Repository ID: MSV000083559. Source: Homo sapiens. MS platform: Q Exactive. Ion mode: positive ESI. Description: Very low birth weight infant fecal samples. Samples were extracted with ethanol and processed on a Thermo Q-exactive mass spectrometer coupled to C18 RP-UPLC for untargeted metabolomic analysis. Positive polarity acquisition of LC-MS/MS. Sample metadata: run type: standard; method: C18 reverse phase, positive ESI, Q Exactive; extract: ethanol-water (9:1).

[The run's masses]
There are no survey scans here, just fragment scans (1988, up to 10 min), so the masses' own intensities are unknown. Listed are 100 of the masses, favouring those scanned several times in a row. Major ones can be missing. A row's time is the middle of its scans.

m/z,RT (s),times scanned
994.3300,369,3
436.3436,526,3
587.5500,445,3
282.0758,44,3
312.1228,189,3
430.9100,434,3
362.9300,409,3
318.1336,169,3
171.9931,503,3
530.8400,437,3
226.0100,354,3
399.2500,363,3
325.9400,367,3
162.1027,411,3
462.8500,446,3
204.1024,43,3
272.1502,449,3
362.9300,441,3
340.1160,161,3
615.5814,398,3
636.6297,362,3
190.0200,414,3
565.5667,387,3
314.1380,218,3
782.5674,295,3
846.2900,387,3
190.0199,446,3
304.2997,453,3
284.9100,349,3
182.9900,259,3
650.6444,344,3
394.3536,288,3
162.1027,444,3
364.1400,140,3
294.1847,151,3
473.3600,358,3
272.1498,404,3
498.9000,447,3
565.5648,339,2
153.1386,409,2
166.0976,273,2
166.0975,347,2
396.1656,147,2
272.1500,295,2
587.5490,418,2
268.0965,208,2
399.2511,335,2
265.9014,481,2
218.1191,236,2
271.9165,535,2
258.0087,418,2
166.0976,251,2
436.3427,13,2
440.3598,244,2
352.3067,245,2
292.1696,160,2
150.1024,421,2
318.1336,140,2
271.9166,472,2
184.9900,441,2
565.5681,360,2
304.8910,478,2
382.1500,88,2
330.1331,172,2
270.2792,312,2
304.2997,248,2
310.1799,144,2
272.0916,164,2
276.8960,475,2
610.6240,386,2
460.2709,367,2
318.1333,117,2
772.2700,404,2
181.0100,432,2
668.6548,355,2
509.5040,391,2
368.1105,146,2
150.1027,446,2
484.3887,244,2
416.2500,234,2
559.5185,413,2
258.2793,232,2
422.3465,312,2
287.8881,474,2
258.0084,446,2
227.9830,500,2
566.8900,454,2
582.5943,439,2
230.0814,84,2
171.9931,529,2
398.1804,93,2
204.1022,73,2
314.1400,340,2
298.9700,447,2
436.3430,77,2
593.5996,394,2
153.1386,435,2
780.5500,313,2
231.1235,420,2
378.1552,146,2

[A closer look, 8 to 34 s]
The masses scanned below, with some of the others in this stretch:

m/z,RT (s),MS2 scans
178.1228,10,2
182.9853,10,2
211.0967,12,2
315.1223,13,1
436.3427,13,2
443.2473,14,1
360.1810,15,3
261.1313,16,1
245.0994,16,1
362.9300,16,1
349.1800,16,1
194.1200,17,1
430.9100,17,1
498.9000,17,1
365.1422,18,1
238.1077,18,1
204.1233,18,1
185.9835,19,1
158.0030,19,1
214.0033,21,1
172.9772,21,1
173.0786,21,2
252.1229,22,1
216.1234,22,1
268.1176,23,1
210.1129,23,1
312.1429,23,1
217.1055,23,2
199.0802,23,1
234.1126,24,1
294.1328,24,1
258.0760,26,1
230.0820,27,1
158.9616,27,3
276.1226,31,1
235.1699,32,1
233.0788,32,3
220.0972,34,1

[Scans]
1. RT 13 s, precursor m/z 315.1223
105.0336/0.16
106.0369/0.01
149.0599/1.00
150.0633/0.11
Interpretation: [M+H]+ of C18H18O5, probably Diethylene glycol dibenzoate, O=C(OCCOCCOC(=O)c1ccccc1)c1ccccc1.
Possible structures for C18H18O5 [M+H]+ (probability): 0.84 Diethylene glycol dibenzoate, O=C(OCCOCCOC(=O)c1ccccc1)c1ccccc1; 0.16 other
Fragment ions: m/z 105.0336 C7H5O+ benzoyl; m/z 149.0599 C9H9O2+

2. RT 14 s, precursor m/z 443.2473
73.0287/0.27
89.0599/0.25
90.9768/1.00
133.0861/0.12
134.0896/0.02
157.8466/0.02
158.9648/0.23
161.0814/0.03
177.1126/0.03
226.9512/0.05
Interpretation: Best ion formula, uncertain: C19H39O11+. Some main peaks are unassigned, so the spectrum may be mixed.

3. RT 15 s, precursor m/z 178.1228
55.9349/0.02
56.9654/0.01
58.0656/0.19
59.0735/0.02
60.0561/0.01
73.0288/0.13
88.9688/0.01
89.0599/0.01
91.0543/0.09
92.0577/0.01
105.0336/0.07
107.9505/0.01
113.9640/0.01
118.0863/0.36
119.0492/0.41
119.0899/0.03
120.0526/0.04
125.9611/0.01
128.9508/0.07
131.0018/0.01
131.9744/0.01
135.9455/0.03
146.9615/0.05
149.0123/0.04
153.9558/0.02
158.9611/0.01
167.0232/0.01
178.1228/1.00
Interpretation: [M]+ of C11H16NO; a weak lead is trimethyl(phenacyl)azanium, C[N+](C)(C)CC(=O)c1ccccc1 or something close to it.
Possible structures for C11H16NO [M]+ (probability): 0.44 trimethyl(phenacyl)azanium, C[N+](C)(C)CC(=O)c1ccccc1; 0.56 other
Fragment ions: m/z 58.0656 C3H8N+; m/z 91.0543 C7H7+ (C4H9NO lost); m/z 105.0336 C7H5O+ (C4H11N lost); m/z 119.0492 C8H7O+ (C3H9N lost); m/z 178.1228 C11H16NO+ precursor

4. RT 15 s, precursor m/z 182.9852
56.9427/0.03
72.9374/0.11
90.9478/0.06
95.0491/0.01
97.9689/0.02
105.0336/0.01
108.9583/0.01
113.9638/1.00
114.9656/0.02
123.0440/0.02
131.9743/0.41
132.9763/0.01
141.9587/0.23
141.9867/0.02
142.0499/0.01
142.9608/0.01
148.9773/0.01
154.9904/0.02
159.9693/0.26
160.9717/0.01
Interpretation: Reads as inorganic or metal-containing ion.

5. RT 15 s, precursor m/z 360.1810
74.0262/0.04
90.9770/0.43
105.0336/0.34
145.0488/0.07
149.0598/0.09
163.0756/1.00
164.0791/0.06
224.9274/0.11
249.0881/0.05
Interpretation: Tentatively Di(propylene glycol) dibenzoate, CC(COCC(C)OC(=O)c1ccccc1)OC(=O)c1ccccc1 (C20H22O5, [M+NH4]+). Class: Benzene and substituted derivatives.
Possible structures for C20H22O5 [M+NH4]+ (probability): 0.60 Di(propylene glycol) dibenzoate, CC(COCC(C)OC(=O)c1ccccc1)OC(=O)c1ccccc1; 0.14 2-(2-benzoyloxypropoxy)propyl benzoate, CC(COC(=O)c1ccccc1)OCC(C)OC(=O)c1ccccc1; 0.06 2-(1-benzoyloxypropan-2-yloxy)propyl benzoate, CC(COC(=O)c1ccccc1)OC(C)COC(=O)c1ccccc1; 0.04 3-(3-benzoyloxypropoxy)propyl benzoate, O=C(OCCCOCCCOC(=O)c1ccccc1)c1ccccc1; 0.16 other
Fragment ions: m/z 105.0336 C7H5O+; m/z 145.0488 C6H9O4+; m/z 149.0598 C9H9O2+; m/z 163.0756 C10H11O2+

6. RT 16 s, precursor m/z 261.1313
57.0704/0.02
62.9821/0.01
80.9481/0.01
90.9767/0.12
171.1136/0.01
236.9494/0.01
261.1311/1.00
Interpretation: Composition C10H22NaO6+; not identified further. This ion alone may not settle the call.

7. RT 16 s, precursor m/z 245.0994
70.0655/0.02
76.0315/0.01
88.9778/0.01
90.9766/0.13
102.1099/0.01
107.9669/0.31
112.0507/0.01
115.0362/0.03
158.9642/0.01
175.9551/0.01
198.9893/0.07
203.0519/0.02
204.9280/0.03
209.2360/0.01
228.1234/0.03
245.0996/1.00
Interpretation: Best ion formula, uncertain: C9H18NaO6+. This scan alone may not settle the call.

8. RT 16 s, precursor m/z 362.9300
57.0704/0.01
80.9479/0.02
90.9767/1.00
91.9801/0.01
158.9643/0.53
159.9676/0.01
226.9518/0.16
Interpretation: Reads as salt cluster ion.

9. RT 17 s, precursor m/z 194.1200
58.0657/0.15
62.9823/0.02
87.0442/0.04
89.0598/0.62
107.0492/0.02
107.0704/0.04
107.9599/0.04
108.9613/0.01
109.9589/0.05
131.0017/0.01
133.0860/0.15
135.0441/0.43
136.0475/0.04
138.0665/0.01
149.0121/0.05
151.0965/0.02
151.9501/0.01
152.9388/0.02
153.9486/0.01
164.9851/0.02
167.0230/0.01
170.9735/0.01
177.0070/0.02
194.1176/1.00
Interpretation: C11H16NO2+; most likely C11H15NO2 as [M+H]+. No structure assigned.
Fragment ions: m/z 58.0657 C3H8N+; m/z 87.0442 C4H7O2+; m/z 135.0441 C8H7O2+ (C3H9N lost); m/z 194.1176 C11H16NO2+ precursor

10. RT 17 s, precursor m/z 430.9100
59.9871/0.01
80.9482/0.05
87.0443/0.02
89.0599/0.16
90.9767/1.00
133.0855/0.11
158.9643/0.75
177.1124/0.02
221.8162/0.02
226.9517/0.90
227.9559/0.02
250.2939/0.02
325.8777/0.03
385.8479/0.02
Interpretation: Reads as salt cluster ion.

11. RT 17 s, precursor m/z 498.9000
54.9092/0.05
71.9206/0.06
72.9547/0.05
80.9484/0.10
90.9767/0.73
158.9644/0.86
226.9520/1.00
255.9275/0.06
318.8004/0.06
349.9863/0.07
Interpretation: Reads as salt cluster ion.

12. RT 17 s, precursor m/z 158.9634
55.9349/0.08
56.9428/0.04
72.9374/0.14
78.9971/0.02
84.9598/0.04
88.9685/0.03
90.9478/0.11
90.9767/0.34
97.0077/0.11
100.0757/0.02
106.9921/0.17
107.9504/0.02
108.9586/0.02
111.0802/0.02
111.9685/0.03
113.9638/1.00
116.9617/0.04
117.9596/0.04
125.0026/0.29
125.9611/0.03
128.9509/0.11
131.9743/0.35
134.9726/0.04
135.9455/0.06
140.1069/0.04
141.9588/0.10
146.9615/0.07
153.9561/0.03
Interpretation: Reads as salt cluster ion.

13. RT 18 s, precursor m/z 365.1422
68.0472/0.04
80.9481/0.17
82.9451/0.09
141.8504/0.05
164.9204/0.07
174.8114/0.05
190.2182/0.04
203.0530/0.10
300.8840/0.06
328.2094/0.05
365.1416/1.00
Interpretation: Best ion formula, uncertain: C13H26NaO10+. This ion alone may not settle the call.

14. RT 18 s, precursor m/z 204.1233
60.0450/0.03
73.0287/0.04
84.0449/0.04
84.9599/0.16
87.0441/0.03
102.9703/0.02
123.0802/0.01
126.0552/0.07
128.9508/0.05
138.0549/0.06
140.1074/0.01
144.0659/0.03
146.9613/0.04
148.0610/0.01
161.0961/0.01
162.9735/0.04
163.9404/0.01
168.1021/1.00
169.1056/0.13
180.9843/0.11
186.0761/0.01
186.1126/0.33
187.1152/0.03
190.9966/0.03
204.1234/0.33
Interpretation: Best ion formula, uncertain: C9H18NO4+. This ion alone may not settle the call.
Fragment ions: m/z 126.0552 C6H8NO2+; m/z 138.0549 C7H8NO2+; m/z 168.1021 C9H14NO2+ (2 H2O lost); m/z 186.1126 C9H16NO3+ (H2O lost); m/z 204.1234 C9H18NO4+ precursor

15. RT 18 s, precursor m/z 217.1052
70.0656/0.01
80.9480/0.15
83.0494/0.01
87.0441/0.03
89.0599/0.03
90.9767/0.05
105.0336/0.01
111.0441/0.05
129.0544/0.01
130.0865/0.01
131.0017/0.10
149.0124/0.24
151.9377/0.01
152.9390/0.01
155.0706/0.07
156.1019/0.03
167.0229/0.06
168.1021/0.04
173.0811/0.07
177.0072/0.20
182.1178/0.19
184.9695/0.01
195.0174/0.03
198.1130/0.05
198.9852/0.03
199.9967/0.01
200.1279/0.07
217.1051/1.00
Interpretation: Best ion formula, uncertain: C9H14N4NaO+. This scan alone may not settle the call.

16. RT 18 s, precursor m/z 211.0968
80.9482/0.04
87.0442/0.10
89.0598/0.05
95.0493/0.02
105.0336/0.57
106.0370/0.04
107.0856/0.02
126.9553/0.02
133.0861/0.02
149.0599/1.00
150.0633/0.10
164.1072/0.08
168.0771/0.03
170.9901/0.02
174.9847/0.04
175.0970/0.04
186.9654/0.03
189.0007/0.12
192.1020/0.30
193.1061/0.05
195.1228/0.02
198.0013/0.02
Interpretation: C11H15O4+; most likely C11H14O4 as [M+H]+. No structure assigned. This scan alone may not settle the call.
Possible structures for C11H14O4 [M+H]+ (probability): 0.29 2-(2-Hydroxyethoxy)ethyl benzoate, O=C(OCCOCCO)c1ccccc1; 0.09 2-(methoxymethoxy)ethyl benzoate, COCOCCOC(=O)c1ccccc1; 0.62 other
Fragment ions: m/z 87.0442 C4H7O2+; m/z 89.0598 C4H9O2+; m/z 105.0336 C7H5O+; m/z 149.0599 C9H9O2+ (C2H6O2 lost)

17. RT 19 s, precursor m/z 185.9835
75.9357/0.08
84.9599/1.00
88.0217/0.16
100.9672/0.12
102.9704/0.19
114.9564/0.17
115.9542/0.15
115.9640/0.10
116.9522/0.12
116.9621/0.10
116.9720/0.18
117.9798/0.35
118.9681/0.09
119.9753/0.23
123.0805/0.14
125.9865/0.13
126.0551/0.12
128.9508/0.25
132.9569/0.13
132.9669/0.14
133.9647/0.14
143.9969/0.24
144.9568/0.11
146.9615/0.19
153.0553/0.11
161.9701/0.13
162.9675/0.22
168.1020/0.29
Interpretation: Reads as inorganic or metal-containing ion.

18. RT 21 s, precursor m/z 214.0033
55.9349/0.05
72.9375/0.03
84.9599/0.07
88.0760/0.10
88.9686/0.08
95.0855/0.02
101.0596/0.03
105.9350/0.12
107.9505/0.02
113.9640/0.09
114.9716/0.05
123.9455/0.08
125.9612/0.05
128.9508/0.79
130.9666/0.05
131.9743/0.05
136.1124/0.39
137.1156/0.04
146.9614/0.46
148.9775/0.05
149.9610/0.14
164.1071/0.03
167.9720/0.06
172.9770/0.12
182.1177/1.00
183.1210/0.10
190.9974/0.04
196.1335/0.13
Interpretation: Reads as inorganic or metal-containing ion.

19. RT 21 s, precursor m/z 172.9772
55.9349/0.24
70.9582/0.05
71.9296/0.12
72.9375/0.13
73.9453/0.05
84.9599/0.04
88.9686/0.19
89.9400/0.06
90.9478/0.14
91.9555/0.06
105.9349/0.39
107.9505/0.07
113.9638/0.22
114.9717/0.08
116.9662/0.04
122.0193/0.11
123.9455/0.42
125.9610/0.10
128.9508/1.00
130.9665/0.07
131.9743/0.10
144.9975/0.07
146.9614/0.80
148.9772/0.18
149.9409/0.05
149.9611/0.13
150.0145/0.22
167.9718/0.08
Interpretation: Reads as inorganic or metal-containing ion.

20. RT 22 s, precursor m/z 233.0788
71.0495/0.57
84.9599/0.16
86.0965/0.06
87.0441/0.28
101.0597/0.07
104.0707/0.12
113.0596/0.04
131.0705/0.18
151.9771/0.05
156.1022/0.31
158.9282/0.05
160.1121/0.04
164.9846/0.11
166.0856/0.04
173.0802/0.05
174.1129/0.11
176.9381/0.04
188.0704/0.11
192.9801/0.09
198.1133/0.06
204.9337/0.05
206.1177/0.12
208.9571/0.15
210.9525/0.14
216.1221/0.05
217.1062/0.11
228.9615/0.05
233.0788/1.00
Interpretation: Composition C11H14NaO4+; not identified further. This ion alone may not settle the call.

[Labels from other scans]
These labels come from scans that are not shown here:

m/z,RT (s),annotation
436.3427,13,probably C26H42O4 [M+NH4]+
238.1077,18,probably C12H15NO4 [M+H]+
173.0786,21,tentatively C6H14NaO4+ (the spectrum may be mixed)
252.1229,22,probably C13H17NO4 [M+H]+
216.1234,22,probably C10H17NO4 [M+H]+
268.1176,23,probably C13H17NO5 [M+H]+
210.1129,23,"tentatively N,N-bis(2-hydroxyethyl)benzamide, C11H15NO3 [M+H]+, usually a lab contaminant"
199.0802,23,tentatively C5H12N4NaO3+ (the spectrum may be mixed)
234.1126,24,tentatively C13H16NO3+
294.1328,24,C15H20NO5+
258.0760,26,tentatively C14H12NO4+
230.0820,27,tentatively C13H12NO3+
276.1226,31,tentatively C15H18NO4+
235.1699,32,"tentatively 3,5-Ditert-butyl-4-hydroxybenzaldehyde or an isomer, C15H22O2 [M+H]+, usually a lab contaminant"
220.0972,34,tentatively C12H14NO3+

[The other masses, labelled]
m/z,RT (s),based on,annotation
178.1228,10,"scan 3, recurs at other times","tentatively trimethyl(phenacyl)azanium or an isomer, C11H16NO [M]+ (perhaps background, or a peak's tail)"
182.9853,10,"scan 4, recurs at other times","probably an inorganic or metal-containing ion (perhaps background, or a peak's tail)"
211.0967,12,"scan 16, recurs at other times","probably C11H14O4 [M+H]+ (perhaps background, or a peak's tail)"
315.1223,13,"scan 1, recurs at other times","likely Diethylene glycol dibenzoate, C18H18O5 [M+H]+, usually a lab contaminant (perhaps background, or a peak's tail)"
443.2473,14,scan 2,tentatively C19H39O11+ (the spectrum may be mixed)
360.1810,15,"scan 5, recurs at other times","tentatively Di(propylene glycol) dibenzoate, C20H22O5 [M+NH4]+, usually a lab contaminant (perhaps background, or a peak's tail)"
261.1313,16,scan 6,probably C10H22NaO6+
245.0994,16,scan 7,tentatively C9H18NaO6+
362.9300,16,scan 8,probably a salt cluster ion
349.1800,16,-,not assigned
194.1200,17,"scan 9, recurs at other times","probably C11H15NO2 [M+H]+ (perhaps background, or a peak's tail)"
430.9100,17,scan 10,probably a salt cluster ion
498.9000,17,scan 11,probably a salt cluster ion
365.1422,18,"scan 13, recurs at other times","tentatively C13H26NaO10+ (perhaps background, or a peak's tail)"
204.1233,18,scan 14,tentatively C9H18NO4+
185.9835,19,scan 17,probably an inorganic or metal-containing ion
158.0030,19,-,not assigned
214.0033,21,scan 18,probably an inorganic or metal-containing ion
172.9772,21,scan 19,probably an inorganic or metal-containing ion
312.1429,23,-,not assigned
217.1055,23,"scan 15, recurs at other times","tentatively C9H14N4NaO+ (perhaps background, or a peak's tail)"
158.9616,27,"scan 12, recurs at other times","probably a salt cluster ion (perhaps background, or a peak's tail)"
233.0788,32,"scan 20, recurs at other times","probably C11H14NaO4+ (perhaps background, or a peak's tail)"